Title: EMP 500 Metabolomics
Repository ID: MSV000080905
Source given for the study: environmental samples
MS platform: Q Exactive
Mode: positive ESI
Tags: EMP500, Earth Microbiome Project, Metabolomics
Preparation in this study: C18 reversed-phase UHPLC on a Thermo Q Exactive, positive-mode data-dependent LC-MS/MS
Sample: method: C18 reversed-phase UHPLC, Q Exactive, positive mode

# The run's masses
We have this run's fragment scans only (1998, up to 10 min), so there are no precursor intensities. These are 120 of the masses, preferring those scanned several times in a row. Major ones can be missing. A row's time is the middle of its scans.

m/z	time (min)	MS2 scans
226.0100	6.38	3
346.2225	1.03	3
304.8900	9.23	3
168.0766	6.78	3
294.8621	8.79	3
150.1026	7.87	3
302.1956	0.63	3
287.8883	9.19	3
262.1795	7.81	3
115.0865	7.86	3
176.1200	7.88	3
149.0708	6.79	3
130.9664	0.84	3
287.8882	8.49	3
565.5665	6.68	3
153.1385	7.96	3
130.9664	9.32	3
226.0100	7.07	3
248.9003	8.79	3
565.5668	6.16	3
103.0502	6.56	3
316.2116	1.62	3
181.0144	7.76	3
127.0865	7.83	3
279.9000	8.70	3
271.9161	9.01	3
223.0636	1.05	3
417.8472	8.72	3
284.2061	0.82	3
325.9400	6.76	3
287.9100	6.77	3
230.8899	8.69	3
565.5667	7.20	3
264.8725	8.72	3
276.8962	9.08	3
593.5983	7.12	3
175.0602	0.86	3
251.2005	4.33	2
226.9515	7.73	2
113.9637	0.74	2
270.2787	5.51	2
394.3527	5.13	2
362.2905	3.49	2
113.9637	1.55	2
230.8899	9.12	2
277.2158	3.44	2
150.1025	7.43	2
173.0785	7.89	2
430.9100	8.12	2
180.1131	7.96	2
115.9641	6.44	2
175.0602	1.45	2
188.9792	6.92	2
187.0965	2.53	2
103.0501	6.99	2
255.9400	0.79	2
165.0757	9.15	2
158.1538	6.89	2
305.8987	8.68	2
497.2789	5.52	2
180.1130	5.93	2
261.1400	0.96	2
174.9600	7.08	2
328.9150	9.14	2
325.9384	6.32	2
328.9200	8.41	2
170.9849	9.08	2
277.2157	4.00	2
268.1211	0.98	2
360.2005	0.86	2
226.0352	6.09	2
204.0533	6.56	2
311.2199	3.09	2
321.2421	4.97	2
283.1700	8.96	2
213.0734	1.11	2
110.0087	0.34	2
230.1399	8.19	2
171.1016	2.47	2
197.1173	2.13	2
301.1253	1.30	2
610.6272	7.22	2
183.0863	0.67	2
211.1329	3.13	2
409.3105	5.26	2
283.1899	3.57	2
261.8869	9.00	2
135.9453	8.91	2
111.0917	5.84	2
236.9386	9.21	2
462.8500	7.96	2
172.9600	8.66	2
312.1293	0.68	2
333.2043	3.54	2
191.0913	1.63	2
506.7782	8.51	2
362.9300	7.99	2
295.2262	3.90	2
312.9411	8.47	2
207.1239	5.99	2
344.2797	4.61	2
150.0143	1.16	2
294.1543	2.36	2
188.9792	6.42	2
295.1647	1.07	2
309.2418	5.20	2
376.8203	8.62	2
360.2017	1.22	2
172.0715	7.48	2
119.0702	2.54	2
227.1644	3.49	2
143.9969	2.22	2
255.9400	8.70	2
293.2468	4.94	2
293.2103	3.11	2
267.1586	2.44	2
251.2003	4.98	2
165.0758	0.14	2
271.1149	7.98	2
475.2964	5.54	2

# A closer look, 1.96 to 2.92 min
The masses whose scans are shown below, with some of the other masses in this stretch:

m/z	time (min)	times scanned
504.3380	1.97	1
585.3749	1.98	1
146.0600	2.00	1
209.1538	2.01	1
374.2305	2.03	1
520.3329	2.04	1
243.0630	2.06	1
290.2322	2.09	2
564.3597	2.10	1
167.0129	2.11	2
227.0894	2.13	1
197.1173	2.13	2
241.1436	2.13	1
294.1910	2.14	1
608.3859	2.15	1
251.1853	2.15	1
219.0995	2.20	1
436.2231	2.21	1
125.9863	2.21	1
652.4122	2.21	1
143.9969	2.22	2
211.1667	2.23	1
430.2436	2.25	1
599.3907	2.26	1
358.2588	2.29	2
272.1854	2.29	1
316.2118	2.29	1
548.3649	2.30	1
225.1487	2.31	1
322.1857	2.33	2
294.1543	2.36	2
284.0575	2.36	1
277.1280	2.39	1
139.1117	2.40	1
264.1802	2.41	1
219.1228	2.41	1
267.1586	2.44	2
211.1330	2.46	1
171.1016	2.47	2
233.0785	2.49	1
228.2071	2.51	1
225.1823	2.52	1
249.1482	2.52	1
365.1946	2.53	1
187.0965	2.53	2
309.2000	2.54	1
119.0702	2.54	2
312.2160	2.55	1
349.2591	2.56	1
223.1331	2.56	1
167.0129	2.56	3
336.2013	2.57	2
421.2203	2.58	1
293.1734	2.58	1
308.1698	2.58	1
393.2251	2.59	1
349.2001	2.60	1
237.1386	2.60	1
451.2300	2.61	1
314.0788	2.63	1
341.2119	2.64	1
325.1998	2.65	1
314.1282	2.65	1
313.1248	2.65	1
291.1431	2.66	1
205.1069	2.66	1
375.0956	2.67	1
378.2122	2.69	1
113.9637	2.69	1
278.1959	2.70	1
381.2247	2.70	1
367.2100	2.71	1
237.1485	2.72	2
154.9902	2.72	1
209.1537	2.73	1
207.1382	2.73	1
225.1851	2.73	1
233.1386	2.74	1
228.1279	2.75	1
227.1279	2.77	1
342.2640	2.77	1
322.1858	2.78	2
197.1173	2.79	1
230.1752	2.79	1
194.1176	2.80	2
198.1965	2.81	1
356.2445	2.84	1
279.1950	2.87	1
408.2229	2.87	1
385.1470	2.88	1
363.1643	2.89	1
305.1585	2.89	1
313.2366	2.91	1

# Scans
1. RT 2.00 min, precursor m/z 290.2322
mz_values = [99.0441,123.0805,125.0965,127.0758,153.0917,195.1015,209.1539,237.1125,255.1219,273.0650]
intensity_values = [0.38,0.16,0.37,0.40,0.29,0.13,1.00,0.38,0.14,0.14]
Tentative composition C15H32NO4+.
Peak assignments:
- m/z 209.1539 C13H21O2+
- m/z 153.0917 C9H13O2+
- m/z 127.0758 C7H11O2+
- m/z 125.0965 C8H13O+
- m/z 123.0805 C8H11O+
- m/z 99.0441 C5H7O2+

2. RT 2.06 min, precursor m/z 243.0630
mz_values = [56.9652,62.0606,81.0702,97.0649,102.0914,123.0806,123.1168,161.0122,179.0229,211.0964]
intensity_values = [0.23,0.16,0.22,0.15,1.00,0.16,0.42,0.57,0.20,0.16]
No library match. No formula scored well. Fragments with one fitting formula: 123.0806 C8H11O+, 97.0649 C6H9O+, 81.0702 C6H9+, 62.0606 C2H8NO+.

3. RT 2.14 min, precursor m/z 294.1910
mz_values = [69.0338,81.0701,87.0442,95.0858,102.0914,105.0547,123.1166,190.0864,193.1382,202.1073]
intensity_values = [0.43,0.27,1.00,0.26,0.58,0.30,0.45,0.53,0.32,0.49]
Tentative composition C13H28NO6+. This ion alone may not settle the call.
Peak assignments:
- m/z 123.1166 C9H15+
- m/z 105.0547 C4H9O3+
- m/z 102.0914 C5H12NO+
- m/z 95.0858 C7H11+
- m/z 87.0442 C4H7O2+
- m/z 81.0701 C6H9+
- m/z 69.0338 C4H5O+

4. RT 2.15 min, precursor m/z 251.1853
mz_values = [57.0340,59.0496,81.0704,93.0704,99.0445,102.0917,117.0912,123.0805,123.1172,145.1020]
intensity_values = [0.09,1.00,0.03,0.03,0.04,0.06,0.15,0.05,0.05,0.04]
Likely formula C12H26O5 ([M+H]+, ion C12H27O5+). Class: Organooxygen compounds.
Peak assignments:
- m/z 123.1172 C9H15+
- m/z 123.0805 C8H11O+
- m/z 117.0912 C6H13O2+
- m/z 59.0496 C3H7O+
- m/z 57.0340 C3H5O+
Chance of each structure for C12H26O5 [M+H]+:
- Tetrapropylene glycol, CC(O)COC(C)COC(C)COC(C)CO 48%
- CC(O)COCC(C)OC(C)COCC(C)O 5%
- 1-[2-[2-(2-hydroxypropoxy)propoxy]propoxy]propan-2-ol, CC(O)COCC(C)OCC(C)OCC(C)O 4%
- CC(O)COC(C)COCC(C)OCC(C)O 4%
- not listed 39%

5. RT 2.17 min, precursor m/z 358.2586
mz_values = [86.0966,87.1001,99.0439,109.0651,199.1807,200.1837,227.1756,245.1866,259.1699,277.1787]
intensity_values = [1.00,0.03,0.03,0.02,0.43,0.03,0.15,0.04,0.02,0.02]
Tentative composition C19H36NO5+. This spectrum alone may not be enough to confirm it.

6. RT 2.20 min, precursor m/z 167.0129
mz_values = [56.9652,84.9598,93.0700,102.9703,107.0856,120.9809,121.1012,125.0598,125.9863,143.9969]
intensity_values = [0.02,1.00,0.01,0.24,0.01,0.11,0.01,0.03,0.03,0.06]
Likely inorganic or metal-containing ion.

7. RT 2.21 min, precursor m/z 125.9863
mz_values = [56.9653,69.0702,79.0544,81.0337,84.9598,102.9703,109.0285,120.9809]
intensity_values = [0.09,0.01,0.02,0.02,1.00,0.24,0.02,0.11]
Likely calcium adduct ion: CaC3H4NO2+.

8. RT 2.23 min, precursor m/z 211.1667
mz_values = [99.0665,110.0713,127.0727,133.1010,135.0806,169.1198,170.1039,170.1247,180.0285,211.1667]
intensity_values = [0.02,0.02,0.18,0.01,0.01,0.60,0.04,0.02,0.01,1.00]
Likely formula C9H18N6 ([M+H]+, ion C9H19N6+).
Peak assignments:
- m/z 211.1667 C9H19N6+ precursor
- m/z 169.1198 C6H13N6+ (loss of C3H6)
Chance of each structure for C9H18N6 [M+H]+:
- 2-N,4-N-di(propan-2-yl)-1,3,5-triazine-2,4,6-triamine, CC(C)Nc1nc(N)nc(NC(C)C)n1 13%
- CCNc1nc(NC)nc(NC(C)C)n1 4%
- not listed 83%

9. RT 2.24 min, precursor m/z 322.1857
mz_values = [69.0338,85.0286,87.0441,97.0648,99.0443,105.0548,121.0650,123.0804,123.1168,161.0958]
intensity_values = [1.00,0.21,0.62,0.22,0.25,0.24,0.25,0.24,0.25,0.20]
Tentative composition C14H28NO7+. A better scan would help confirm this.
Peak assignments:
- m/z 161.0958 C11H13O+
- m/z 123.1168 C9H15+
- m/z 123.0804 C8H11O+
- m/z 121.0650 C8H9O+
- m/z 105.0548 C4H9O3+
- m/z 99.0443 C5H7O2+
- m/z 97.0648 C6H9O+
- m/z 87.0441 C4H7O2+
- m/z 85.0286 C4H5O2+
- m/z 69.0338 C4H5O+

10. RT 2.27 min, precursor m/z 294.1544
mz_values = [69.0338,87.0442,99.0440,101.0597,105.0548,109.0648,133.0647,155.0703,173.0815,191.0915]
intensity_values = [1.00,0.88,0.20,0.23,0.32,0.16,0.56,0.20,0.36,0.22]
Tentatively 3R-[3R-(3R-Hydroxybutyryloxy)-butyryloxy)buteric acid, CC(O)CC(=O)OC(C)CC(=O)OC(C)CC(=O)O or a related isomer (C12H20O7, [M+NH4]+).
Peak assignments:
- m/z 191.0915 C8H15O5+
- m/z 173.0815 C8H13O4+
- m/z 155.0703 C8H11O3+
- m/z 133.0647 C9H9O+
- m/z 109.0648 C7H9O+
- m/z 105.0548 C4H9O3+
- m/z 101.0597 C5H9O2+
- m/z 99.0440 C5H7O2+
- m/z 87.0442 C4H7O2+
- m/z 69.0338 C4H5O+
Chance of each structure for C12H20O7 [M+NH4]+:
- 3R-[3R-(3R-Hydroxybutyryloxy)-butyryloxy)buteric acid, CC(O)CC(=O)OC(C)CC(=O)OC(C)CC(=O)O 38%
- 2-[3-(4-hydroxybutanoyloxy)butanoyloxy]butanoic acid, CCC(OC(=O)CC(C)OC(=O)CCCO)C(=O)O 6%
- not listed 56%

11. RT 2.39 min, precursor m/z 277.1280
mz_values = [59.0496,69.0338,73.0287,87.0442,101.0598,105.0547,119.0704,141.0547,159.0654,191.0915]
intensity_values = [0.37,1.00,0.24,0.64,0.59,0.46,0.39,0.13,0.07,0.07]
Comes out with scan 10, and together they fit one molecule, C12H20O7, as [M+NH4]+ there and [M+H]+ here. That would make the ion C12H21O7+.
Peak assignments:
- m/z 191.0915 C8H15O5+ (loss of C4H6O2)
- m/z 159.0654 C7H11O4+
- m/z 141.0547 C7H9O3+
- m/z 119.0704 C5H11O3+
- m/z 105.0547 C4H9O3+
- m/z 101.0598 C5H9O2+
- m/z 87.0442 C4H7O2+
- m/z 73.0287 C3H5O2+
- m/z 69.0338 C4H5O+
- m/z 59.0496 C3H7O+
Chance of each structure for C12H20O7 [M+H]+:
- 3R-[3R-(3R-Hydroxybutyryloxy)-butyryloxy)buteric acid, CC(O)CC(=O)OC(C)CC(=O)OC(C)CC(=O)O 12%
- COC(=O)CC(C)OC(=O)CC(C)OC(=O)CCO (in silico) 3%
- not listed 85%

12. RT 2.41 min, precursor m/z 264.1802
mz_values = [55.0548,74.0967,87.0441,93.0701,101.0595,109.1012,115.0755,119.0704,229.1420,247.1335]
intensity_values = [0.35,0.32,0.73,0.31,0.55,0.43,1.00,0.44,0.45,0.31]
Ion formula C12H26NO5+; adduct and structure open.
Peak assignments:
- m/z 119.0704 C5H11O3+
- m/z 115.0755 C6H11O2+
- m/z 109.1012 C8H13+
- m/z 101.0595 C5H9O2+
- m/z 93.0701 C7H9+
- m/z 87.0441 C4H7O2+
- m/z 55.0548 C4H7+

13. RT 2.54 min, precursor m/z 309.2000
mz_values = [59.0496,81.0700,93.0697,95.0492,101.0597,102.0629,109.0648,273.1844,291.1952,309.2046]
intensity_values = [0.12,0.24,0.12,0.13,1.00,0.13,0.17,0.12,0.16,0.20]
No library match. No formula scored well. Fragments with one fitting formula: 93.0697 C7H9+, 81.0700 C6H9+, 59.0496 C3H7O+.

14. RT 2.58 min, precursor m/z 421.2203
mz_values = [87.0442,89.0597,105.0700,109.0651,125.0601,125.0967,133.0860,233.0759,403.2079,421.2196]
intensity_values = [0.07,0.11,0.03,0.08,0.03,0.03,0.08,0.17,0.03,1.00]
Tentative composition C21H34NaO7+. This ion alone may not settle the call.
Peak assignments:
- m/z 421.2196 C21H34NaO7+ precursor
- m/z 403.2079 C21H32NaO6+ (loss of H2O)
- m/z 133.0860 C6H13O3+
- m/z 125.0967 C8H13O+
- m/z 125.0601 C7H9O2+
- m/z 109.0651 C7H9O+
- m/z 105.0700 C8H9+
- m/z 89.0597 C4H9O2+
- m/z 87.0442 C4H7O2+

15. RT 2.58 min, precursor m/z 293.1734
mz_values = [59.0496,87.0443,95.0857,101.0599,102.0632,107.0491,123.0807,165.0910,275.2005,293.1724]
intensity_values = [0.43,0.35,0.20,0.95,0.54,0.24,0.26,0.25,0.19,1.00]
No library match. No formula scored well. Fragments with one fitting formula: 123.0807 C8H11O+, 101.0599 C5H9O2+, 95.0857 C7H11+, 87.0443 C4H7O2+, 59.0496 C3H7O+.

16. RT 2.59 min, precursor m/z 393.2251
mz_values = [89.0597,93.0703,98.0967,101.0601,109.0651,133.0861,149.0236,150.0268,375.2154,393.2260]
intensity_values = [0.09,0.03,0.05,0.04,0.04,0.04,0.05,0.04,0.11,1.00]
Tentative composition C22H33O6+. This ion alone may not settle the call.
Peak assignments:
- m/z 393.2260 C22H33O6+ precursor
- m/z 375.2154 C22H31O5+ (loss of H2O)
- m/z 149.0236 C8H5O3+
- m/z 109.0651 C7H9O+
- m/z 101.0601 C5H9O2+
- m/z 93.0703 C7H9+

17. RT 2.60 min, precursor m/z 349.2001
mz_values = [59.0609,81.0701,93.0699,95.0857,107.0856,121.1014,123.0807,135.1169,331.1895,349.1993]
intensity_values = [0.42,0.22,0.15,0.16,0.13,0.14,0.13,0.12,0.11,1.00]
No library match. No formula scored well. Neutral losses: H2O to 331.1895. Fragments with one fitting formula: 135.1169 C10H15+, 123.0807 C8H11O+, 121.1014 C9H13+, 107.0856 C8H11+, 95.0857 C7H11+, 93.0699 C7H9+, 81.0701 C6H9+, 59.0609 C2H7N2+.

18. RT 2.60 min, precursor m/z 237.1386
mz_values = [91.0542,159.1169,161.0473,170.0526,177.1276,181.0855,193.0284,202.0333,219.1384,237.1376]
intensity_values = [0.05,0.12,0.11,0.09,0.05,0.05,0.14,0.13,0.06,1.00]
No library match. No formula scored well. Fragments with one fitting formula: 159.1169 C12H15+, 91.0542 C7H7+.

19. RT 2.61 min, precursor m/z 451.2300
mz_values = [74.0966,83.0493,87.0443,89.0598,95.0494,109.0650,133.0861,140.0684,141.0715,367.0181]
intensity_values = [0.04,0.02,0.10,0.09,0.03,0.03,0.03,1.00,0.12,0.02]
Tentative composition C22H36NaO8+. This ion alone may not settle the call. Some main peaks are unassigned, so the spectrum may be mixed.

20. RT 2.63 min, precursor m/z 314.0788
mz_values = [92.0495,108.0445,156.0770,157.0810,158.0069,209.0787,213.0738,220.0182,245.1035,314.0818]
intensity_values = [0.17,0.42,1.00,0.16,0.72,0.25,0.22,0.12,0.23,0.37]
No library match. No formula scored well. Fragments with one fitting formula: 92.0495 C6H6N+.

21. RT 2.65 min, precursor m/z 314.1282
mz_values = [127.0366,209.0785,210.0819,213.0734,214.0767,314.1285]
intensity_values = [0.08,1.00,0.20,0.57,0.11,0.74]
[M+Na]+ of C13H22O7; best candidate, uncertain: COC(=O)CC(C)OC(=O)CC(C)OC(=O)CC(C)O. The selected precursor is its M+1 isotope peak.

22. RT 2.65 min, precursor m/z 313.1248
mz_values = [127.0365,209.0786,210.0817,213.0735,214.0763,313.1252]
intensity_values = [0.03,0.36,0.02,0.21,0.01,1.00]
[M+Na]+ of C13H22O7; best candidate, uncertain: COC(=O)CC(C)OC(=O)CC(C)OC(=O)CC(C)O.
Peak assignments:
- m/z 313.1252 C13H22NaO7+ precursor
- m/z 213.0735 C8H14NaO5+
- m/z 209.0786 C9H14NaO4+
- m/z 127.0365 C4H8NaO3+
Chance of each structure for C13H22O7 [M+Na]+:
- COC(=O)CC(C)OC(=O)CC(C)OC(=O)CC(C)O 61%
- not listed 39%

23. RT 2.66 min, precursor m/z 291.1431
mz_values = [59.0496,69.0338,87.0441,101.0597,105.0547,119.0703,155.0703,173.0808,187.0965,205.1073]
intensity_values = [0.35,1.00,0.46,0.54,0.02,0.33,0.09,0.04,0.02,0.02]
Comes out with scan 22, and together they fit one molecule, C13H22O7, as [M+Na]+ there and [M+H]+ here. [M+H]+ of C13H22O7; best candidate, uncertain: COC(=O)CC(C)OC(=O)CC(C)OC(=O)CC(C)O. Class: Carboxylic acids and derivatives.
Peak assignments:
- m/z 173.0808 C8H13O4+
- m/z 155.0703 C8H11O3+
- m/z 119.0703 C5H11O3+
- m/z 101.0597 C5H9O2+
- m/z 87.0441 C4H7O2+
- m/z 69.0338 C4H5O+
- m/z 59.0496 C3H7O+
Chance of each structure for C13H22O7 [M+H]+:
- COC(=O)CC(C)OC(=O)CC(C)OC(=O)CC(C)O 54%
- 3-[3-(4-hydroxybutanoyloxy)pentanoyloxy]butanoic acid, CCC(CC(=O)OC(C)CC(=O)O)OC(=O)CCCO 4%
- not listed 42%

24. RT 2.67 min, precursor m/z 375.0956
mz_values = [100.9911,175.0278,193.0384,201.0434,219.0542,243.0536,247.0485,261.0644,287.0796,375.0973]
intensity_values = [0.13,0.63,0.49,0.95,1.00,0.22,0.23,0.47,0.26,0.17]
Likely metal adduct ion.

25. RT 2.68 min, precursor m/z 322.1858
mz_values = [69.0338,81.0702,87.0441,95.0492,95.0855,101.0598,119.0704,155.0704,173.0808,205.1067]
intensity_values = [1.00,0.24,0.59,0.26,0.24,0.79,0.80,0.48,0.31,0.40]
Likely formula C14H24O7 ([M+NH4]+, ion C14H28NO7+).
Peak assignments:
- m/z 205.1067 C9H17O5+
- m/z 173.0808 C8H13O4+
- m/z 155.0704 C8H11O3+
- m/z 119.0704 C5H11O3+
- m/z 101.0598 C5H9O2+
- m/z 95.0855 C7H11+
- m/z 95.0492 C6H7O+
- m/z 87.0441 C4H7O2+
- m/z 81.0702 C6H9+
- m/z 69.0338 C4H5O+
Chance of each structure for C14H24O7 [M+NH4]+:
- COC(=O)CC(C)OC(=O)CC(C)OC(=O)CC(C)OC 48%
- CCOC(=O)CC(C)OC(=O)CC(C)OC(=O)CC(C)O 7%
- not listed 45%

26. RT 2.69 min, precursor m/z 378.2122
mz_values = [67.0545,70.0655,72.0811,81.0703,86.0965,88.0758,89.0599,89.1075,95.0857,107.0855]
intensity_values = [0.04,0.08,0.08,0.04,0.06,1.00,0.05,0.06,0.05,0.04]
Likely formula C18H27N5O4 ([M+H]+, ion C18H28N5O4+). A better scan would help confirm this.
Peak assignments:
- m/z 95.0857 C7H11+
- m/z 89.1075 C4H13N2+
- m/z 88.0758 C4H10NO+
- m/z 86.0965 C5H12N+
- m/z 72.0811 C4H10N+
- m/z 70.0655 C4H8N+

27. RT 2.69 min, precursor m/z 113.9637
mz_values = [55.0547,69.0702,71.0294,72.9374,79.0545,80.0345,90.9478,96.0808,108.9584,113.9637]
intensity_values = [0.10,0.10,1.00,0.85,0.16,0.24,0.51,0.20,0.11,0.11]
Likely iron adduct ion: FeC2H4NO+. A better scan would help confirm this.

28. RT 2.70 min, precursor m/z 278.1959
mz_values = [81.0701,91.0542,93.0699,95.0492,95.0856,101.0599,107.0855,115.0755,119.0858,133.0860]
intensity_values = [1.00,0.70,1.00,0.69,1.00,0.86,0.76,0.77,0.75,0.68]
Likely formula C13H24O5 ([M+NH4]+, ion C13H28NO5+). A better scan would help confirm this.
Peak assignments:
- m/z 133.0860 C6H13O3+
- m/z 119.0858 C9H11+
- m/z 115.0755 C6H11O2+
- m/z 107.0855 C8H11+
- m/z 101.0599 C5H9O2+
- m/z 95.0856 C7H11+
- m/z 95.0492 C6H7O+
- m/z 93.0699 C7H9+
- m/z 91.0542 C7H7+
- m/z 81.0701 C6H9+
Chance of each structure for C13H24O5 [M+NH4]+:
- 9-(4-hydroxybutoxy)-9-oxononanoic acid, O=C(O)CCCCCCCC(=O)OCCCCO 13%
- not listed 87%

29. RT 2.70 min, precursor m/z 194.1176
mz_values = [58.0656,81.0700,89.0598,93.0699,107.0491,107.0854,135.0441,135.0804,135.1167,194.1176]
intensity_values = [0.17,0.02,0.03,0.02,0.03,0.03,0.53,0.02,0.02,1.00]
Ion formula C11H16NO2+; adduct and structure open.
Peak assignments:
- m/z 194.1176 C11H16NO2+ precursor
- m/z 135.1167 C10H15+ (loss of CHNO2)
- m/z 135.0441 C8H7O2+ (loss of C3H9N)
- m/z 107.0854 C8H11+ (loss of C3H5NO2)
- m/z 107.0491 C7H7O+ (loss of C4H9NO)
- m/z 93.0699 C7H9+
- m/z 58.0656 C3H8N+

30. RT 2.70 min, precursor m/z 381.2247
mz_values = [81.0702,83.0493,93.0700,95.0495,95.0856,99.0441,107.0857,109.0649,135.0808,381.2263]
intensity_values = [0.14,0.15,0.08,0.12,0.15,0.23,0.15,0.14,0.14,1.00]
Tentative composition C21H33O6+.
Peak assignments:
- m/z 381.2263 C21H33O6+ precursor
- m/z 135.0808 C9H11O+
- m/z 109.0649 C7H9O+
- m/z 107.0857 C8H11+
- m/z 99.0441 C5H7O2+
- m/z 95.0856 C7H11+
- m/z 95.0495 C6H7O+
- m/z 93.0700 C7H9+
- m/z 83.0493 C5H7O+
- m/z 81.0702 C6H9+

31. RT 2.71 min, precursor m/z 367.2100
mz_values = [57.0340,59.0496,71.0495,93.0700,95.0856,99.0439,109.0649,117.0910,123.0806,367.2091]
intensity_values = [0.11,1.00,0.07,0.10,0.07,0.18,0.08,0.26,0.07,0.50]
Likely formula C20H30O6 ([M+H]+, ion C20H31O6+). A better scan would help confirm this.
Peak assignments:
- m/z 367.2091 C20H31O6+ precursor
- m/z 123.0806 C8H11O+
- m/z 117.0910 C6H13O2+
- m/z 109.0649 C7H9O+
- m/z 99.0439 C5H7O2+
- m/z 95.0856 C7H11+
- m/z 93.0700 C7H9+
- m/z 71.0495 C4H7O+
- m/z 59.0496 C3H7O+
- m/z 57.0340 C3H5O+

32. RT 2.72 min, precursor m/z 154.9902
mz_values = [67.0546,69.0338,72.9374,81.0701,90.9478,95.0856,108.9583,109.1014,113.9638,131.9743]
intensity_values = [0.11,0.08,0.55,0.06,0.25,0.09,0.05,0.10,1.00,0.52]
Likely inorganic or metal-containing ion.

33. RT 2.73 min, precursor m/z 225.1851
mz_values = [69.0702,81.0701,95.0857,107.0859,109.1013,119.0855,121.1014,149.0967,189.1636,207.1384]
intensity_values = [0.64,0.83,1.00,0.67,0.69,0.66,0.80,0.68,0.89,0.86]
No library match. No formula scored well. Neutral losses: 2 H2O to 189.1636. Fragments with one fitting formula: 121.1014 C9H13+, 109.1013 C8H13+, 107.0859 C8H11+, 95.0857 C7H11+, 81.0701 C6H9+, 69.0702 C5H9+.

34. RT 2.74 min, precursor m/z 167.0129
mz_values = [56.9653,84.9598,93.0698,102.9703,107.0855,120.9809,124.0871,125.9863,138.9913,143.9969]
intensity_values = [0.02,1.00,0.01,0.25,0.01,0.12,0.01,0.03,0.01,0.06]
Likely inorganic or metal-containing ion.

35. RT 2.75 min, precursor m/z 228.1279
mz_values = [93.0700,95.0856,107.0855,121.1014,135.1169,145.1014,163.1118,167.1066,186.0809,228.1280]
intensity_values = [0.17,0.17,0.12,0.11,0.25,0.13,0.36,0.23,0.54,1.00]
[M+H]+ of C9H17N5S: Ametryn, CCNc1nc(NC(C)C)nc(SC)n1.

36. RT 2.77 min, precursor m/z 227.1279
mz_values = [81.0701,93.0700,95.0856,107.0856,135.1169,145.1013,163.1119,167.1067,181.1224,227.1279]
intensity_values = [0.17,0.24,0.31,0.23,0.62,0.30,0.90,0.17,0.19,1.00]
Likely formula C12H18O4 ([M+H]+, ion C12H19O4+).
Peak assignments:
- m/z 227.1279 C12H19O4+ precursor
- m/z 181.1224 C11H17O2+ (loss of CH2O2)
- m/z 167.1067 C10H15O2+ (loss of C2H4O2)
- m/z 163.1119 C11H15O+ (loss of CH2O2 + H2O)
- m/z 145.1013 C11H13+
- m/z 135.1169 C10H15+ (loss of C2H4O4)
- m/z 107.0856 C8H11+
- m/z 95.0856 C7H11+
- m/z 93.0700 C7H9+
- m/z 81.0701 C6H9+

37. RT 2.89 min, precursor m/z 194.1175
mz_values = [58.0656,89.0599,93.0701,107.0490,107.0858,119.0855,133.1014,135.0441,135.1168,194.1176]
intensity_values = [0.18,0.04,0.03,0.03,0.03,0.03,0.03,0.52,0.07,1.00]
Ion formula C11H16NO2+; adduct and structure open.
Peak assignments:
- m/z 194.1176 C11H16NO2+ precursor
- m/z 135.1168 C10H15+ (loss of CHNO2)
- m/z 135.0441 C8H7O2+ (loss of C3H9N)
- m/z 133.1014 C10H13+ (loss of CH3NO2)
- m/z 119.0855 C9H11+ (loss of C2H5NO2)
- m/z 107.0858 C8H11+ (loss of C3H5NO2)
- m/z 107.0490 C7H7O+ (loss of C4H9NO)
- m/z 93.0701 C7H9+
- m/z 58.0656 C3H8N+

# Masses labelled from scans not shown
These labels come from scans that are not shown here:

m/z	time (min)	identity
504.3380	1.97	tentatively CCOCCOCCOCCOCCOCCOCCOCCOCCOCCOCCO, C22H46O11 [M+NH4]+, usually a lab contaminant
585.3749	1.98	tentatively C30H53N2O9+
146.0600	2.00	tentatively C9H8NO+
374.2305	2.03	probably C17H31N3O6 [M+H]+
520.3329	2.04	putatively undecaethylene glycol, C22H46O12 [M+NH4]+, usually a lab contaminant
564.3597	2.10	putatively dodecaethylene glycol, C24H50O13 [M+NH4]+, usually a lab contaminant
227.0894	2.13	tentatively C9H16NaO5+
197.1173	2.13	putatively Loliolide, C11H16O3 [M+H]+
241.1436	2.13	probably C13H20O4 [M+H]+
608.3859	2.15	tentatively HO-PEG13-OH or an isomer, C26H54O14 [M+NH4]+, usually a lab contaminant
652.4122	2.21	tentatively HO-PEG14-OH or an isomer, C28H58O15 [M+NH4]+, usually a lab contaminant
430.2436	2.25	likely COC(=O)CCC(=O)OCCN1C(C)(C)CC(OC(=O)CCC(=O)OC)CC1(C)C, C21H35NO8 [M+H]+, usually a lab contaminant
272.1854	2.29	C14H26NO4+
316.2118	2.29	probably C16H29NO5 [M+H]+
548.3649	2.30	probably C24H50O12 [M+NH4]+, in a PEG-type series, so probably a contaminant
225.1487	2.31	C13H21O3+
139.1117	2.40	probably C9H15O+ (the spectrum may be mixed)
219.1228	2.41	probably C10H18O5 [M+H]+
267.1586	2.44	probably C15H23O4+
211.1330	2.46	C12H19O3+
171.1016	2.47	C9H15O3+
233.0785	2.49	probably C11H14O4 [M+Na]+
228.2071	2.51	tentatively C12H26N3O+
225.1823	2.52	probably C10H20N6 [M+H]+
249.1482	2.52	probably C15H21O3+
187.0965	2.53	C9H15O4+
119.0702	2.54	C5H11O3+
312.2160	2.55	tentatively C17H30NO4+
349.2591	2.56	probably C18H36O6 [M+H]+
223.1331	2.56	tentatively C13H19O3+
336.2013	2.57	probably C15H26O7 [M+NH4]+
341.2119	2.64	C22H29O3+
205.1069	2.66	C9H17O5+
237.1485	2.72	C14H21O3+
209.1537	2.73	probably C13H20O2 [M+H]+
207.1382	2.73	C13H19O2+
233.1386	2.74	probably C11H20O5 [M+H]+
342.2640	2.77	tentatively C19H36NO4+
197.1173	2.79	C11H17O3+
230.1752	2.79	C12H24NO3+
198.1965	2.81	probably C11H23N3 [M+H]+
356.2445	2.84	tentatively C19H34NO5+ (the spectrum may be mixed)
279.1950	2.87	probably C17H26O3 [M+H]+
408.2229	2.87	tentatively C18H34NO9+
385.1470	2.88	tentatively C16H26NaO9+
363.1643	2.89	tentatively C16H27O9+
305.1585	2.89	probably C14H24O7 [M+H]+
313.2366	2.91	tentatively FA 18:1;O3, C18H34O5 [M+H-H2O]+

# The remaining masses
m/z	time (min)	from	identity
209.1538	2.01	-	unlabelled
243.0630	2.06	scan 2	unlabelled
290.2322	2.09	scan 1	tentatively C15H32NO4+
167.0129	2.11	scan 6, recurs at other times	probably an inorganic or metal-containing ion (perhaps background, or a peak's tail)
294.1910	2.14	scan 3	tentatively C13H28NO6+
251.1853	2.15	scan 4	probably C12H26O5 [M+H]+
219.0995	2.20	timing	probably [M+Na]+ of the molecule that gives 197.1173 (putatively Loliolide)
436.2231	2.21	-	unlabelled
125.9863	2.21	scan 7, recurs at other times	probably a calcium adduct ion (perhaps background, or a peak's tail)
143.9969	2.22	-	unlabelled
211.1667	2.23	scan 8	probably C9H18N6 [M+H]+
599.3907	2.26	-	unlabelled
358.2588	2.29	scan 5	tentatively C19H36NO5+
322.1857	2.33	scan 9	tentatively C14H28NO7+
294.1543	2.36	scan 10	tentatively 3R-[3R-(3R-Hydroxybutyryloxy)-butyryloxy)buteric acid or an isomer, C12H20O7 [M+NH4]+
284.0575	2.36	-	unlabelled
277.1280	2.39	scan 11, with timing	probably [M+H]+ of the molecule that gives 294.1543 (C12H20O7)
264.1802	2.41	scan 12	C12H26NO5+
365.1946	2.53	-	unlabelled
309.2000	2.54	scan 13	unlabelled
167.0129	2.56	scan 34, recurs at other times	probably an inorganic or metal-containing ion (perhaps background, or a peak's tail)
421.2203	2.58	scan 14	tentatively C21H34NaO7+
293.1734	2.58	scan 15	unlabelled
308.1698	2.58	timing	probably [M+NH4]+ of the molecule that gives 291.1431 (tentatively COC(=O)CC(C)OC(=O)CC(C)OC(=O)CC(C)O)
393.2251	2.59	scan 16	tentatively C22H33O6+
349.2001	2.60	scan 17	unlabelled
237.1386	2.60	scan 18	unlabelled
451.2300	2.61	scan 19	tentatively C22H36NaO8+ (the spectrum may be mixed)
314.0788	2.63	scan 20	unlabelled
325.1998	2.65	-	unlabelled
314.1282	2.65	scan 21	perhaps an isotope peak of C13H22NaO7+
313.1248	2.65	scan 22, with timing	probably [M+Na]+ of the molecule that gives 291.1431 (tentatively COC(=O)CC(C)OC(=O)CC(C)OC(=O)CC(C)O)
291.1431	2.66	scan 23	tentatively COC(=O)CC(C)OC(=O)CC(C)OC(=O)CC(C)O, C13H22O7 [M+H]+
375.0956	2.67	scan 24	probably a metal adduct ion
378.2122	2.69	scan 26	probably C18H27N5O4 [M+H]+
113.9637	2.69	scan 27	probably an iron adduct ion
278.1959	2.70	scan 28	probably C13H24O5 [M+NH4]+
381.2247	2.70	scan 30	tentatively C21H33O6+
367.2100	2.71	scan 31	probably C20H30O6 [M+H]+
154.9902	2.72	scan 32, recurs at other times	probably an inorganic or metal-containing ion (perhaps background, or a peak's tail)
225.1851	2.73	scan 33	unlabelled
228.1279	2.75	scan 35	likely Ametryn, C9H17N5S [M+H]+
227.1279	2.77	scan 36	probably C12H18O4 [M+H]+
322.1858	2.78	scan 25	probably C14H24O7 [M+NH4]+
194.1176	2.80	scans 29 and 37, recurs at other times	C11H16NO2+ (perhaps background, or a peak's tail)

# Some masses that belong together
- At 2.13 min, 2 masses probably come from one molecule, putatively Loliolide (C11H16O3): 197.1173 [M+H]+ and 219.0995 [M+Na]+.
- At 2.36 min, 2 masses probably come from one molecule, tentatively 3R-[3R-(3R-Hydroxybutyryloxy)-butyryloxy)buteric acid or an isomer (C12H20O7): 294.1543 [M+NH4]+ and 277.1280 [M+H]+.
- At 2.66 min, 3 masses probably come from one molecule, tentatively COC(=O)CC(C)OC(=O)CC(C)OC(=O)CC(C)O (C13H22O7): 291.1431 [M+H]+, 313.1248 [M+Na]+ and 308.1698 [M+NH4]+.